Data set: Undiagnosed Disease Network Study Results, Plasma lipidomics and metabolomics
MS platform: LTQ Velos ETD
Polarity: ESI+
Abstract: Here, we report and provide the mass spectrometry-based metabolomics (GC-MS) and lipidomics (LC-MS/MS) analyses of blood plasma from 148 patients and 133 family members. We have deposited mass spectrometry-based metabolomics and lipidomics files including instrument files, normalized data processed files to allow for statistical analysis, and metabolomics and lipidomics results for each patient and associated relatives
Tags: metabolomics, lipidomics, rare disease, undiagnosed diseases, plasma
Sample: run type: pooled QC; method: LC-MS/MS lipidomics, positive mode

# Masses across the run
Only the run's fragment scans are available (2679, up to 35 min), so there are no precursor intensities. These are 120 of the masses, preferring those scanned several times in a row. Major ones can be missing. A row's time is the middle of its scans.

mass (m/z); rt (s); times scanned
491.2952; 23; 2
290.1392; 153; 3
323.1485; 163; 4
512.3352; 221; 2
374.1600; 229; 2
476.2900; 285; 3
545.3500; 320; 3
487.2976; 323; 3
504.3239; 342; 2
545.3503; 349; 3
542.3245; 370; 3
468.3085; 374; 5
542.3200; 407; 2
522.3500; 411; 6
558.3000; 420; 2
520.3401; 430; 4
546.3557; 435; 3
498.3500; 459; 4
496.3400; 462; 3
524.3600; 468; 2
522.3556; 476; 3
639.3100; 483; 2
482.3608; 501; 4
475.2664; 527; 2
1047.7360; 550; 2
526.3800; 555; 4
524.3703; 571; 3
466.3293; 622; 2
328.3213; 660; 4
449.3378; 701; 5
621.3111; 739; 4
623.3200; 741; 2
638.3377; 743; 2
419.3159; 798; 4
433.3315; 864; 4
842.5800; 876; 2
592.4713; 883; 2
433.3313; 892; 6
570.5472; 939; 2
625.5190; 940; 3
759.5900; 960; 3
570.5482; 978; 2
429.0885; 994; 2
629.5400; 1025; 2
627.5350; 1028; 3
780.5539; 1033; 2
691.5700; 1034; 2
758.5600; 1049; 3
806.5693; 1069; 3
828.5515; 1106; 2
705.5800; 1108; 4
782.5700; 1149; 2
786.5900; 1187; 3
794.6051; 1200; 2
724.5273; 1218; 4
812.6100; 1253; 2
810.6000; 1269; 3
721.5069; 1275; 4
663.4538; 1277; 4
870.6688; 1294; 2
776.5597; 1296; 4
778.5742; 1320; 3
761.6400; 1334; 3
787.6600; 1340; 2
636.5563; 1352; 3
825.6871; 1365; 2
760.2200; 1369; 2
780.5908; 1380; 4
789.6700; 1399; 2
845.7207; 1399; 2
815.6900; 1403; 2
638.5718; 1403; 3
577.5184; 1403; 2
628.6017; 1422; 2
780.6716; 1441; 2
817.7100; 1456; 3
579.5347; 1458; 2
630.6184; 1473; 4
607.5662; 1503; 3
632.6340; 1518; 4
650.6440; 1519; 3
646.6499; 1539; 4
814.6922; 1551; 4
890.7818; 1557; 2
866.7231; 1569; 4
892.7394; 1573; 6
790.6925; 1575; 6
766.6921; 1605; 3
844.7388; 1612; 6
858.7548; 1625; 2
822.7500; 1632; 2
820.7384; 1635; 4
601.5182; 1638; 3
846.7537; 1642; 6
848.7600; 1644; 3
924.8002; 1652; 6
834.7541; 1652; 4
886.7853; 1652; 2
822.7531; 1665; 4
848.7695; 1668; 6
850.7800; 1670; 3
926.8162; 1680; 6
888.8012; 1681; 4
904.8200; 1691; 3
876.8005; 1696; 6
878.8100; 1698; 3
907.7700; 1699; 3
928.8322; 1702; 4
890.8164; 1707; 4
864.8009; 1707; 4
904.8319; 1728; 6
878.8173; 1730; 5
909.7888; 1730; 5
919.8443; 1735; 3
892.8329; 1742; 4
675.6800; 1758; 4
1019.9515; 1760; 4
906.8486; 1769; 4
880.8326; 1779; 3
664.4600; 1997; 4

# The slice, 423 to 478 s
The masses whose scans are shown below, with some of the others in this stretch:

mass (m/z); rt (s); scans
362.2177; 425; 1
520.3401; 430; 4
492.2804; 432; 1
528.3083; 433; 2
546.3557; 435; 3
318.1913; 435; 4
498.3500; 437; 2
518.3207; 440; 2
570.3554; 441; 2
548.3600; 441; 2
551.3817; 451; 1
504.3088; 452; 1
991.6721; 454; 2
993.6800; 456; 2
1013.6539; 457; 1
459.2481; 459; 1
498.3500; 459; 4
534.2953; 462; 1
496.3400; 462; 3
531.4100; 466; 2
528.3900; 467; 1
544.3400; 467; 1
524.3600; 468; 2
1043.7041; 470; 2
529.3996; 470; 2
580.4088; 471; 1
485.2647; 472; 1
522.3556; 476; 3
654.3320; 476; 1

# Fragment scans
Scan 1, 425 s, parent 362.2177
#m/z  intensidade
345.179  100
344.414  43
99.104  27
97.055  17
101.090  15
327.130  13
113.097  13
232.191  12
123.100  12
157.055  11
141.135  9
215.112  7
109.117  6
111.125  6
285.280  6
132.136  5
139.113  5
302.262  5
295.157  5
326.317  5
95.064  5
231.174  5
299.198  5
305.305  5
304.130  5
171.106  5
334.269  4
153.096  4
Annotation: Composition C17H32NO7+; not identified further. This scan alone may not settle the call.

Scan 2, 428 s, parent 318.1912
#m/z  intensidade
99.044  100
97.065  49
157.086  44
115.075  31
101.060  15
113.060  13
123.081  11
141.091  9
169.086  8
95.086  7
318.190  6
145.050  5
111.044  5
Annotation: Likely formula C15H24O6 ([M+NH4]+, ion C15H28NO6+). (p = 0.87).
Assigned peaks:
95.086: C7H11+
97.065: C6H9O+
99.044: C5H7O2+
101.060: C5H9O2+
111.044: C6H7O2+
113.060: C6H9O2+
115.075: C6H11O2+
123.081: C8H11O+
141.091: C8H13O2+
145.050: C6H9O4+
157.086: C8H13O3+
169.086: C9H13O3+
318.190: C15H28NO6+ (precursor)
Candidates for C15H24O6 [M+NH4]+, with the chance of each:
0.11 CC=COC1C(C2COC(C)(C)O2)OC2OC(C)(C)OC21
0.89 something else

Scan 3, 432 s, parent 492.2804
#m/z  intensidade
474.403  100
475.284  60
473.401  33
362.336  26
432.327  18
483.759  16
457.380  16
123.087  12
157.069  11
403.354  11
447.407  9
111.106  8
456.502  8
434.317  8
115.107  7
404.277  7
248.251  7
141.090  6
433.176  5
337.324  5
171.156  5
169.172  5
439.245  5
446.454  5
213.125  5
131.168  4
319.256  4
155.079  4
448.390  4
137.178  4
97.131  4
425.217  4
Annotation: Composition C23H42NO10+; not identified further. This scan alone may not settle the call.

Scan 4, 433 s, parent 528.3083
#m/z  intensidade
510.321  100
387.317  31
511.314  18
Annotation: Composition C27H47NO7P+; not identified further. This scan alone may not settle the call.

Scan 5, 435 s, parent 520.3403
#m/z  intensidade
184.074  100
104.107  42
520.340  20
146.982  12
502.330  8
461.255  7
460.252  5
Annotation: Tentatively the lipid LPC 18:2 (C26H50NO7P, [M+H]+). (p = 0.60).
Assigned peaks:
104.107: C5H14NO+
184.074: C5H15NO4P+
502.330: C26H49NO6P+ loss of H2O
520.340: C26H51NO7P+ (precursor)

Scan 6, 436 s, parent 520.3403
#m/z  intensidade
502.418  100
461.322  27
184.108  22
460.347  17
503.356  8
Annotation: Composition C26H51NO7P+; not identified further. This scan alone may not settle the call. Some main peaks are unassigned, so the spectrum may be mixed.

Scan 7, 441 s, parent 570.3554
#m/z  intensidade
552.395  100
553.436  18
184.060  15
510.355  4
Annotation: Composition C30H53NO7P+; not identified further. This scan alone may not settle the call. Some main peaks are unassigned, so the spectrum may be mixed.

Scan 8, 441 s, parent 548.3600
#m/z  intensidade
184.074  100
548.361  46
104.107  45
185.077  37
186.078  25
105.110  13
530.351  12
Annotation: Precursor loses H2O to 530.351. Fragments with one fitting formula: 104.107 C5H14NO+.

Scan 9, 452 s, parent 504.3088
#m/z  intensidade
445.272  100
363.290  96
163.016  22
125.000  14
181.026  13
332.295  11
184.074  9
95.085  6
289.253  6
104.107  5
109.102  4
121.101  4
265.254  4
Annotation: Composition C25H47NO7P+; not identified further. (p = 1.00). Likely class: Glycerophospholipids.
Assigned peaks:
95.085: C7H11+
104.107: C5H14NO+
109.102: C8H13+
121.101: C9H13+
125.000: C2H6O4P+
163.016: C5H8O4P+
181.026: C5H10O5P+
184.074: C5H15NO4P+
265.254: C18H33O+
289.253: C20H33O+
332.295: C22H38NO+
363.290: C23H39O3+
445.272: C23H42O6P+ loss of C2H5NO

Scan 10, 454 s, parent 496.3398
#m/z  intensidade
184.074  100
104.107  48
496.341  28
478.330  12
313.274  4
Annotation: Lipid: LPC 16:0 (C24H50NO7P, [M+H]+). Branching and the place of the chain on the backbone are not determined.
Assigned peaks:
104.107: C5H14NO+
184.074: C5H15NO4P+
313.274: C19H37O3+
478.330: C24H49NO6P+ loss of H2O
496.341: C24H51NO7P+ (precursor)

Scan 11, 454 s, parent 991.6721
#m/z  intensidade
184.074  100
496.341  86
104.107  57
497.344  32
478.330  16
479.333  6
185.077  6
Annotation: Composition C48H101N2O14P2+; not identified further. (p = 0.98). Likely class: Glycerophospholipids.
Assigned peaks:
104.107: C5H14NO+
184.074: C5H15NO4P+

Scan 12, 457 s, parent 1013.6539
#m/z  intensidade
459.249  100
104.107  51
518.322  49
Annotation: Elutes with scan 10, and the two masses fit one molecule, C24H50NO7P, as [M+H]+ there and [2M+Na]+ here. That would make the ion C48H100N2NaO14P2+.
Assigned peaks:
104.107: C5H14NO+

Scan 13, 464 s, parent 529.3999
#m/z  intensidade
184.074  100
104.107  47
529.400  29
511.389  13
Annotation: The ion is best explained as C32H53N2O4+.
Assigned peaks:
104.107: C5H14NO+
511.389: C32H51N2O3+ loss of H2O
529.400: C32H53N2O4+ (precursor)

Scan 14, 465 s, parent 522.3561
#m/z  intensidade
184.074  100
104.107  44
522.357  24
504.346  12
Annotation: Fragments are those of a lysophosphatidylcholine. Mass fits LPC 18:1, C26H52NO7P, as [M+H]+. The chain is known only by its carbons and double bonds.
Assigned peaks:
104.107: C5H14NO+
184.074: C5H15NO4P+
504.346: C26H51NO6P+ loss of H2O
522.357: C26H53NO7P+ (precursor)

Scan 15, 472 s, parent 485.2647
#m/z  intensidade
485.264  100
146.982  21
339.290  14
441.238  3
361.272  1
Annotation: Likely formula C23H43O7P ([M+Na]+, ion C23H43NaO7P+). (p = 0.95). Likely class: Glycerophospholipids.
Assigned peaks:
146.982: C2H5NaO4P+
339.290: C21H39O3+
361.272: C21H38NaO3+
441.238: C21H39NaO6P+ loss of C2H4O
485.264: C23H43NaO7P+ (precursor)
Candidates for C23H43O7P [M+Na]+, with the chance of each:
0.17 CCCCCCCCC=CCCCCCCCC(=O)OCC(O)COP1(=O)OCCO1 (in silico)
0.03 C=COP(=O)(O)OCC(O)COC(=O)CCCCCCCC=CCCCCCCCC (in silico)
0.80 something else

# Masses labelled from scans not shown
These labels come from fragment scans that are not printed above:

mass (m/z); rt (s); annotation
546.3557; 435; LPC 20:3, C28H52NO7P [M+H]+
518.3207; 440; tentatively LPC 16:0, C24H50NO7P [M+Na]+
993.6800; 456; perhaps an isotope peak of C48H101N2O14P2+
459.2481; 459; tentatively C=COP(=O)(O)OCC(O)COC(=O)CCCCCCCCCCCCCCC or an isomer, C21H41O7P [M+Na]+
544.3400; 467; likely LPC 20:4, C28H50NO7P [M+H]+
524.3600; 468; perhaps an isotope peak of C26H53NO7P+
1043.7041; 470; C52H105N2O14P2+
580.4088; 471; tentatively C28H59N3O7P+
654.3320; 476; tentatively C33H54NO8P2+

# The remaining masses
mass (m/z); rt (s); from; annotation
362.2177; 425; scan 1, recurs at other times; probably C17H32NO7+ (perhaps background, or a peak's tail)
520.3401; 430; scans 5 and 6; tentatively LPC 18:2, C26H50NO7P [M+H]+
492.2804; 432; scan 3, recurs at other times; probably C23H42NO10+ (perhaps background, or a peak's tail)
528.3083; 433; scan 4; probably C27H47NO7P+
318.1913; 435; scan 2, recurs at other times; probably C15H24O6 [M+NH4]+ (perhaps background, or a peak's tail)
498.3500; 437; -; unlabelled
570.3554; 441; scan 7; probably C30H53NO7P+ (the spectrum may be mixed)
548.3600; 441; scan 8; unlabelled
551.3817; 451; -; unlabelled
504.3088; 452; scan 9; C25H47NO7P+
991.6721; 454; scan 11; C48H101N2O14P2+
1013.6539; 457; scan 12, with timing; probably [2M+Na]+ of the molecule that gives 496.3400 (LPC 16:0)
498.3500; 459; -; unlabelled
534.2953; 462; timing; probably [M+K]+ of the molecule that gives 496.3400 (LPC 16:0)
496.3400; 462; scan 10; LPC 16:0, C24H50NO7P [M+H]+
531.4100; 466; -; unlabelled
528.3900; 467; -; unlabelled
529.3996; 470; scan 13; C32H53N2O4+
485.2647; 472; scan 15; probably C23H43O7P [M+Na]+
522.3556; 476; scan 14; LPC 18:1, C26H52NO7P [M+H]+

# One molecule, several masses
- At 462 s, 3 masses probably come from one molecule, LPC 16:0 (C24H50NO7P): 496.3400 [M+H]+, 534.2953 [M+K]+ and 1013.6539 [2M+Na]+.